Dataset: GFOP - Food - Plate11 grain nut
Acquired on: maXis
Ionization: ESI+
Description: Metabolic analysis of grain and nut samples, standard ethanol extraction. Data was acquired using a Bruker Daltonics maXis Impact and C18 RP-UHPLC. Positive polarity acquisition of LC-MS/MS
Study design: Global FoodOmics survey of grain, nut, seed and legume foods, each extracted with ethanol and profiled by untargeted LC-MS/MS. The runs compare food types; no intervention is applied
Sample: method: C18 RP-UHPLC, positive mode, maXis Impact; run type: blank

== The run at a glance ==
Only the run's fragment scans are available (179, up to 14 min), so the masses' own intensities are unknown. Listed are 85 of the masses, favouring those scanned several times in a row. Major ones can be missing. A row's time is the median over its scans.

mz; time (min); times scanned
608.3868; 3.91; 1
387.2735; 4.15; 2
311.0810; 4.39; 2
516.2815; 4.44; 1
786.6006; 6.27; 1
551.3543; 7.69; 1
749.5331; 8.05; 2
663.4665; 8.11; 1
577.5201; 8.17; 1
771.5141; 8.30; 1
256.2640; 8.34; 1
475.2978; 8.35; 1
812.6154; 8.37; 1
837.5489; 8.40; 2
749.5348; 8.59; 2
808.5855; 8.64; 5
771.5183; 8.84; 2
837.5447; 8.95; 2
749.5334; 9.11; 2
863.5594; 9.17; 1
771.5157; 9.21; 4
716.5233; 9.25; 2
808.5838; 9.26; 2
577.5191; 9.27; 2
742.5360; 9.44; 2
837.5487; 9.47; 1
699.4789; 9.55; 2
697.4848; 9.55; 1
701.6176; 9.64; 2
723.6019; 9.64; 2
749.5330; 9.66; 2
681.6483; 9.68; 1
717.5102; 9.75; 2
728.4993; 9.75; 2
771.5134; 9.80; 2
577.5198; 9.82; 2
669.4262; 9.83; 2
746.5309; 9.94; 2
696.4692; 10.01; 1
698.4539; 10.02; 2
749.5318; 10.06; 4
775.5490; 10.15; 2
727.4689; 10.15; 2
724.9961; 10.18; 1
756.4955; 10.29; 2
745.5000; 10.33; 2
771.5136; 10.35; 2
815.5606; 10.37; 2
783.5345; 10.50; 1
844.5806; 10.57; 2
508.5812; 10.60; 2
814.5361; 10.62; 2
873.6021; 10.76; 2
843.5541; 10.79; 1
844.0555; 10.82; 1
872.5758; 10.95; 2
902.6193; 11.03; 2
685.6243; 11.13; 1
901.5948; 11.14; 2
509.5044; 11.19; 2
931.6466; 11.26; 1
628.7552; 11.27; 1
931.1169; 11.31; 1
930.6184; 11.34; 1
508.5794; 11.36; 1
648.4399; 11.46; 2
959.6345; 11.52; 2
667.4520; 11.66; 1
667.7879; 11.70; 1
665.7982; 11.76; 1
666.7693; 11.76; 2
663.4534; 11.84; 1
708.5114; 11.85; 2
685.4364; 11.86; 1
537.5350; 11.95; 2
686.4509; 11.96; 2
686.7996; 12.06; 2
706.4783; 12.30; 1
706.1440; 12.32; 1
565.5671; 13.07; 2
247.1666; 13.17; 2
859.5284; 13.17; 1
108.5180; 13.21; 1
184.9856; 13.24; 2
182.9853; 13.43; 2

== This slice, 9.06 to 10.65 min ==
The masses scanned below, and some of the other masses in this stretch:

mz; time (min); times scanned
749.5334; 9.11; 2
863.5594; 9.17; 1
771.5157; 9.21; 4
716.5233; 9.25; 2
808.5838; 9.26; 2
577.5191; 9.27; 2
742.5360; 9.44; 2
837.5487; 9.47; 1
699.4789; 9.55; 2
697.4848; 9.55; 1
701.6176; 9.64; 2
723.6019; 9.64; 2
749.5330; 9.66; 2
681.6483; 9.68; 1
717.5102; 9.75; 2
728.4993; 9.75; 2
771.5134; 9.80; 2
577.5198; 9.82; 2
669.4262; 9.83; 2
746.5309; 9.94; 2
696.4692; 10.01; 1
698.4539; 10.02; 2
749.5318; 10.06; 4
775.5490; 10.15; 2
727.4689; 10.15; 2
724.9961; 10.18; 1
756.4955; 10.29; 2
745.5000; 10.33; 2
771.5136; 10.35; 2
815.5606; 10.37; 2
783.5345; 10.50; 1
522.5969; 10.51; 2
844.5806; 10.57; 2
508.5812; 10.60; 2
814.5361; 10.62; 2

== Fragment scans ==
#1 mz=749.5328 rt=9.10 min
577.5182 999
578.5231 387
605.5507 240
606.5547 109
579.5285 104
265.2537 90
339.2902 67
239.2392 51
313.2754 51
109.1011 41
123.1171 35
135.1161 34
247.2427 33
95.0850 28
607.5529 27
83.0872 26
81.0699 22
C40H78O10P+; most likely C40H77O10P as [M+H]+. No structure assigned. Likely class: Glycerophospholipids.
Assigned peaks: m/z 109.1011 C8H13+; m/z 265.2537 C18H33O+; m/z 313.2754 C19H37O3+; m/z 339.2902 C21H39O3+; m/z 577.5182 C37H69O4+ loss of C3H9O6P; m/z 605.5507 C39H73O4+ loss of CH5O6P

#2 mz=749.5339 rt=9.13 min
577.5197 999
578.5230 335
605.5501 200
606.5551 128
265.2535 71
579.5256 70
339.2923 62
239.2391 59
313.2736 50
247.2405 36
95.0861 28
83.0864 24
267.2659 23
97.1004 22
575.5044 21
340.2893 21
C40H78O10P+; most likely C40H77O10P as [M+H]+. No structure assigned. Likely class: Glycerophospholipids.
Assigned peaks: m/z 265.2535 C18H33O+; m/z 313.2736 C19H37O3+; m/z 577.5197 C37H69O4+ loss of C3H9O6P; m/z 605.5501 C39H73O4+ loss of CH5O6P

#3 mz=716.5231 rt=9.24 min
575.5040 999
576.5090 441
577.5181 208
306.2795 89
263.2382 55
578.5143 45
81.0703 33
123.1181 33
phosphatidylethanolamine; PE 34:2; C39H74NO8P; [M+H]+.
Assigned peaks: m/z 263.2382 C18H31O+; m/z 306.2795 C20H36NO+; m/z 575.5040 C37H67O4+ loss of C2H8NO4P; m/z 577.5181 C37H69O4+ loss of C2H6NO4P

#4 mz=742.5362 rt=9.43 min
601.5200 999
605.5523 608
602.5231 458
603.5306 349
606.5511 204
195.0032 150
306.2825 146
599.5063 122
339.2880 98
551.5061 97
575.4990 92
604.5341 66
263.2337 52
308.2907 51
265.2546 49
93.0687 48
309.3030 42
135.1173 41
Lipid: PE 36:3 (C41H76NO8P, [M+H]+).
Assigned peaks: m/z 135.1173 C10H15+; m/z 339.2880 C21H39O3+; m/z 599.5063 C39H67O4+; m/z 601.5200 C39H69O4+ loss of C2H8NO4P; m/z 605.5523 C39H73O4+ loss of C2H4NO4P

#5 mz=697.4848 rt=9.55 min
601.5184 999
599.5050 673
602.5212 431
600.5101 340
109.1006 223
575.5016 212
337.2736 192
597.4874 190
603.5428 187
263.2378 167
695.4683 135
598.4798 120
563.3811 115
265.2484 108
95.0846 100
C39H70O8P+; most likely C39H69O8P as [M+H]+. No structure assigned. Likely class: Glycerophospholipids. A better scan would help confirm this.
Assigned peaks: m/z 109.1006 C8H13+; m/z 263.2378 C18H31O+; m/z 337.2736 C21H37O3+; m/z 575.5016 C37H67O4+ loss of C2H3O4P; m/z 597.4874 C39H65O4+; m/z 599.5050 C39H67O4+ loss of H3PO4; m/z 600.5101 C39H68O4+•; m/z 601.5184 C39H69O4+ loss of HO4P

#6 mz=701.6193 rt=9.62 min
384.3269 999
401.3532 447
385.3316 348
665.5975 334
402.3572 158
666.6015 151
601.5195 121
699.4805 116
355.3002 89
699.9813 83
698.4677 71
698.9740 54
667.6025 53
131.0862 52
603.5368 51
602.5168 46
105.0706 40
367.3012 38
Best ion formula, uncertain: C44H81N2O4+. Likely class: Fatty Acyls.
Assigned peaks: m/z 105.0706 C8H9+; m/z 131.0862 C10H11+; m/z 355.3002 C25H39O+; m/z 384.3269 C26H42NO+; m/z 401.3532 C26H45N2O+; m/z 601.5195 C39H69O4+ loss of C5H12N2; m/z 603.5368 C39H71O4+ loss of C5H10N2; m/z 665.5975 C44H77N2O2+ loss of 2 H2O
Structure candidates for C44H80N2O4 [M+H]+, most likely first: CCCCCCC(O)CCCCCCCCCCC(=O)NCc1cccc(CNC(=O)CCCCCCCCCCC(O)CCCCCC)c1: 0.28; CCCCCCC(O)CCCCCCCCCCC(=O)NCc1ccc(CNC(=O)CCCCCCCCCCC(O)CCCCCC)cc1: 0.17; CCCCCCCC(O)CCCCCCCCCC(=O)NCc1cccc(CNC(=O)CCCCCCCCCC(O)CCCCCCC)c1: 0.03; none of these: 0.52

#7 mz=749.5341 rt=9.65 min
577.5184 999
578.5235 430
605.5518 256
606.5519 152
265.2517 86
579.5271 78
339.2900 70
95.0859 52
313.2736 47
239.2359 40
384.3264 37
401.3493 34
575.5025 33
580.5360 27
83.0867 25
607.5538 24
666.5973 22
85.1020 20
C40H78O10P+; most likely C40H77O10P as [M+H]+. No structure assigned. Likely class: Glycerophospholipids.
Assigned peaks: m/z 95.0859 C7H11+; m/z 265.2517 C18H33O+; m/z 313.2736 C19H37O3+; m/z 339.2900 C21H39O3+; m/z 577.5184 C37H69O4+ loss of C3H9O6P; m/z 605.5518 C39H73O4+ loss of CH5O6P

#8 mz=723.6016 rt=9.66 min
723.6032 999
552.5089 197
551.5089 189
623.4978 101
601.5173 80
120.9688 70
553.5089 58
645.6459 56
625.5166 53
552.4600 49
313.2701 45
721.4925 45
Best ion formula, uncertain: C44H80N2NaO4+. This ion alone may not settle the call.
Assigned peaks: m/z 551.5089 C38H65NO+•; m/z 723.6032 C44H80N2NaO4+ precursor

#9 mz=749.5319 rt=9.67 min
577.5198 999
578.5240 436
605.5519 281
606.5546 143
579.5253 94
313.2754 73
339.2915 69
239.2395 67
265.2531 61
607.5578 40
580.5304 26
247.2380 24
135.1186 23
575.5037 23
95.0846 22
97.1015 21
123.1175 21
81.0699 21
C40H78O10P+; most likely C40H77O10P as [M+H]+. No structure assigned. Likely class: Glycerophospholipids.
Assigned peaks: m/z 265.2531 C18H33O+; m/z 313.2754 C19H37O3+; m/z 577.5198 C37H69O4+ loss of C3H9O6P; m/z 605.5519 C39H73O4+ loss of CH5O6P

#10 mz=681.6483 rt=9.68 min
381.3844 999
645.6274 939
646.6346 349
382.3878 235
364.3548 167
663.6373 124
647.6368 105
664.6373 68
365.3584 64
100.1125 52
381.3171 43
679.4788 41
[M+H]+ of C42H84N2O4; a weak lead is CCCCCCC(O)CCCCCCCCCCC(=O)NCCCCCCNC(=O)CCCCCCCCCCC(O)CCCCCC or something close to it. Likely class: Fatty Acyls.
Assigned peaks: m/z 100.1125 C6H14N+; m/z 381.3844 C24H49N2O+; m/z 645.6274 C42H81N2O2+ loss of 2 H2O; m/z 663.6373 C42H83N2O3+ loss of H2O

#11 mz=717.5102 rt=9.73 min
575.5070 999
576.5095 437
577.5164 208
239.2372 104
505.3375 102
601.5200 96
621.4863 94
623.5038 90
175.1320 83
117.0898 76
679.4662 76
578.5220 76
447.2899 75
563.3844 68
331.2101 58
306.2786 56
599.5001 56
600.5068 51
Best ion formula, uncertain: C39H74O9P+. A better scan would help confirm this.

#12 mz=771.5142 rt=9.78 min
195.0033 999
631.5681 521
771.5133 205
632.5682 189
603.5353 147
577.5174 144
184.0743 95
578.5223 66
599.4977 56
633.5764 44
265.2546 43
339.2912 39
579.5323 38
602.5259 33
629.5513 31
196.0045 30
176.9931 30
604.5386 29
Best ion formula, uncertain: C40H77NaO10P+.
Assigned peaks: m/z 195.0033 C3H9NaO6P+; m/z 771.5133 C40H77NaO10P+ precursor

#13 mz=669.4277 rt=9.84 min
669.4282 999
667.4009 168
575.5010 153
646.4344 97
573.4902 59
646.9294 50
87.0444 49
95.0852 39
Fragments with one fitting formula: 95.0852 C7H11+, 87.0444 C4H7O2+.

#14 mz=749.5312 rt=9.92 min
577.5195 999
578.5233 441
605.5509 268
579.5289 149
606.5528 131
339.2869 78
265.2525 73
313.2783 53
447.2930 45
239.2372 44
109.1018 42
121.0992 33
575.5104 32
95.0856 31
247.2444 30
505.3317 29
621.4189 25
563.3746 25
C40H78O10P+; most likely C40H77O10P as [M+H]+. No structure assigned. Likely class: Glycerophospholipids.
Assigned peaks: m/z 109.1018 C8H13+; m/z 239.2372 C16H31O+; m/z 265.2525 C18H33O+; m/z 577.5195 C37H69O4+ loss of C3H9O6P; m/z 605.5509 C39H73O4+ loss of CH5O6P

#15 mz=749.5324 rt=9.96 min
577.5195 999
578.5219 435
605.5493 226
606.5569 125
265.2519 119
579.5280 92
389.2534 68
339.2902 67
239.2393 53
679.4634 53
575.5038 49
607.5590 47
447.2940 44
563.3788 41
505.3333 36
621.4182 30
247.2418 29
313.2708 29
C40H78O10P+; most likely C40H77O10P as [M+H]+. No structure assigned. Likely class: Glycerophospholipids.
Assigned peaks: m/z 265.2519 C18H33O+; m/z 339.2902 C21H39O3+; m/z 389.2534 C20H37O7+; m/z 575.5038 C37H67O4+; m/z 577.5195 C37H69O4+ loss of C3H9O6P; m/z 605.5493 C39H73O4+ loss of CH5O6P

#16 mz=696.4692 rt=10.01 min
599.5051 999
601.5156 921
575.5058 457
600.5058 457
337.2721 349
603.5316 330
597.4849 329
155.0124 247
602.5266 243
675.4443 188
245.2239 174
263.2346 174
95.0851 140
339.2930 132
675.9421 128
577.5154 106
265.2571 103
Best ion formula, uncertain: C39H68O8P+. The selected precursor is its M+1 isotope peak.

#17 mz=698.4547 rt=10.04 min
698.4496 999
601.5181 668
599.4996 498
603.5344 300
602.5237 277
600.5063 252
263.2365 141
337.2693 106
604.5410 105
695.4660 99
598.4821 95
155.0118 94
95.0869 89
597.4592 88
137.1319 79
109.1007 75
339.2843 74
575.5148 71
Fragments with one fitting formula: 137.1319 C10H17+, 109.1007 C8H13+.

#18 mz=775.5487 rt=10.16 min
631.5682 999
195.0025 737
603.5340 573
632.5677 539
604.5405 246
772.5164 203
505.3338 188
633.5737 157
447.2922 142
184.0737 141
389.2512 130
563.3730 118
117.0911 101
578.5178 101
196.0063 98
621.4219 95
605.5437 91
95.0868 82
C42H80O10P+; most likely C42H79O10P as [M+H]+. No structure assigned.
Assigned peaks: m/z 117.0911 C6H13O2+; m/z 563.3730 C29H56O8P+; m/z 603.5340 C39H71O4+ loss of C3H9O6P; m/z 604.5405 C39H72O4+•; m/z 631.5682 C41H75O4+ loss of CH5O6P

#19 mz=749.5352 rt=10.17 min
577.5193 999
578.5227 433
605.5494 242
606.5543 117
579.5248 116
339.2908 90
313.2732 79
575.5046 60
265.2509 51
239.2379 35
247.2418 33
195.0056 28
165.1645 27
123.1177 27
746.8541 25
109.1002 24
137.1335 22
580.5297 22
C40H78O10P+; most likely C40H77O10P as [M+H]+. No structure assigned. Likely class: Glycerophospholipids.
Assigned peaks: m/z 313.2732 C19H37O3+; m/z 339.2908 C21H39O3+; m/z 575.5046 C37H67O4+; m/z 577.5193 C37H69O4+ loss of C3H9O6P; m/z 605.5494 C39H73O4+ loss of CH5O6P

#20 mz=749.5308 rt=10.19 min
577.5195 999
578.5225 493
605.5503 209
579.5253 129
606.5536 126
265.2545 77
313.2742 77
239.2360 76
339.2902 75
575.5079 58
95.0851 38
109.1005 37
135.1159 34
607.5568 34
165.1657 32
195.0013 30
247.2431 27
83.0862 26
C40H78O10P+; most likely C40H77O10P as [M+H]+. No structure assigned. Likely class: Glycerophospholipids.
Assigned peaks: m/z 239.2360 C16H31O+; m/z 313.2742 C19H37O3+; m/z 339.2902 C21H39O3+; m/z 577.5195 C37H69O4+ loss of C3H9O6P; m/z 605.5503 C39H73O4+ loss of CH5O6P

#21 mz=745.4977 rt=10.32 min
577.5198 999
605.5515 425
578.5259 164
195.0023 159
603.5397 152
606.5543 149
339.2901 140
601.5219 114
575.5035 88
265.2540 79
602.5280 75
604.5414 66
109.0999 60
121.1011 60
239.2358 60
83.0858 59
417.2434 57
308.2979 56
Best ion formula, uncertain: C40H74O10P+. A better scan would help confirm this.
Assigned peaks: m/z 83.0858 C6H11+; m/z 121.1011 C9H13+; m/z 265.2540 C18H33O+; m/z 339.2901 C21H39O3+; m/z 575.5035 C37H67O4+ loss of C3H7O6P; m/z 577.5198 C37H69O4+ loss of C3H5O6P; m/z 601.5219 C39H69O4+ loss of CH5O6P; m/z 605.5515 C39H73O4+ loss of CHO6P

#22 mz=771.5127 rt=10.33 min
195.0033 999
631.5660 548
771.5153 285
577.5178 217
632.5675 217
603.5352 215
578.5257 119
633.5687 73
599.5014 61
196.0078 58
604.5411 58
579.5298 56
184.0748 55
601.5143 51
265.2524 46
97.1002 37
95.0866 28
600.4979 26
Best ion formula, uncertain: C40H77NaO10P+.
Assigned peaks: m/z 195.0033 C3H9NaO6P+; m/z 265.2524 C18H33O+; m/z 601.5143 C37H70NaO4+ loss of C3H7O6P; m/z 631.5660 C39H76NaO4+ loss of CHO6P; m/z 771.5153 C40H77NaO10P+ precursor

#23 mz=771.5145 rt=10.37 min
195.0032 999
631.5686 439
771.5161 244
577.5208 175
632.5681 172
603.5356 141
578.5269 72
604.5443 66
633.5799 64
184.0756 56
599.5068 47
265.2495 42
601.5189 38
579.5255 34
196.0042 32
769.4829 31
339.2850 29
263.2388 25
C40H77NaO10P+; most likely C40H77O10P as [M+Na]+. No structure assigned. Likely class: Glycerophospholipids.
Assigned peaks: m/z 195.0032 C3H9NaO6P+; m/z 265.2495 C16H34NaO+; m/z 577.5208 C37H69O4+ loss of C3H8NaO6P; m/z 771.5161 C40H77NaO10P+ precursor

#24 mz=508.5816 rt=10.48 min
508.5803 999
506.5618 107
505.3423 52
Ion formula C35H74N+; adduct and structure open. A better scan would help confirm this.

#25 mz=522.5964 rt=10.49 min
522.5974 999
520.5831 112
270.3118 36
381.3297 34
Ion formula C36H76N+; adduct and structure open.

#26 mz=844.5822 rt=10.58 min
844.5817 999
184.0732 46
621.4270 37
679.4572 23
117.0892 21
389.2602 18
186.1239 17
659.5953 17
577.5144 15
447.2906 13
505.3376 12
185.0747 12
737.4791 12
The ion is best explained as C49H83NO8P+.
Assigned peaks: m/z 184.0732 C5H15NO4P+; m/z 447.2906 C30H39O3+; m/z 621.4270 C36H62O6P+; m/z 659.5953 C43H79O4+ loss of C6H4NO4P; m/z 844.5817 C49H83NO8P+ precursor

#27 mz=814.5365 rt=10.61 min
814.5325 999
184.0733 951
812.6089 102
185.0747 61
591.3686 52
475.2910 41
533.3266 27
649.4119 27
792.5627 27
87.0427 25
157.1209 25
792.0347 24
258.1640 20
Ion formula C45H78NNaO8P+; adduct and structure open. Likely class: Glycerophospholipids. This ion alone may not settle the call.

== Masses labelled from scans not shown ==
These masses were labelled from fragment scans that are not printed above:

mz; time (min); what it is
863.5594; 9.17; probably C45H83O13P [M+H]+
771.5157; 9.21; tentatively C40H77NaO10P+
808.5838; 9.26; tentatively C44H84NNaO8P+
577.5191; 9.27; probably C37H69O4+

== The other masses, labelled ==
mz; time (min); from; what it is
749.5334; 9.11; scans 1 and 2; probably C40H77O10P [M+H]+
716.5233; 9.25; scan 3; PE 34:2, C39H74NO8P [M+H]+
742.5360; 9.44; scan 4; PE 36:3, C41H76NO8P [M+H]+
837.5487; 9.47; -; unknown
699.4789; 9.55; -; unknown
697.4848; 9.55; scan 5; probably C39H69O8P [M+H]+
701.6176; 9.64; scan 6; tentatively C44H81N2O4+
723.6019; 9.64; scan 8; tentatively C44H80N2NaO4+
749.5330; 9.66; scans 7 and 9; probably C40H77O10P [M+H]+
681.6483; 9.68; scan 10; tentatively CCCCCCC(O)CCCCCCCCCCC(=O)NCCCCCCNC(=O)CCCCCCCCCCC(O)CCCCCC or an isomer, C42H84N2O4 [M+H]+, usually a lab contaminant
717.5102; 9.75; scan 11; tentatively C39H74O9P+
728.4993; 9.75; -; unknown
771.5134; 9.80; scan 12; tentatively C40H77NaO10P+
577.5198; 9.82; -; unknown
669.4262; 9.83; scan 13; unknown
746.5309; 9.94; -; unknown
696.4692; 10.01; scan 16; perhaps an isotope peak of C39H68O8P+
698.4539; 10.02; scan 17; unknown
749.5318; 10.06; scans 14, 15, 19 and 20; probably C40H77O10P [M+H]+
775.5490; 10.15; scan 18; probably C42H79O10P [M+H]+
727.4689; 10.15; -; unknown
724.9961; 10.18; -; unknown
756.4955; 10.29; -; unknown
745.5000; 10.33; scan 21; tentatively C40H74O10P+
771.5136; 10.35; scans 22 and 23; probably C40H77O10P [M+Na]+
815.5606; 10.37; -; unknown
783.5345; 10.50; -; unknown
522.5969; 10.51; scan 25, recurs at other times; probably C36H76N+ (perhaps background, or a peak's tail)
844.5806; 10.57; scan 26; C49H83NO8P+
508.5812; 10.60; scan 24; probably C35H74N+
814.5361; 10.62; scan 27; probably C45H78NNaO8P+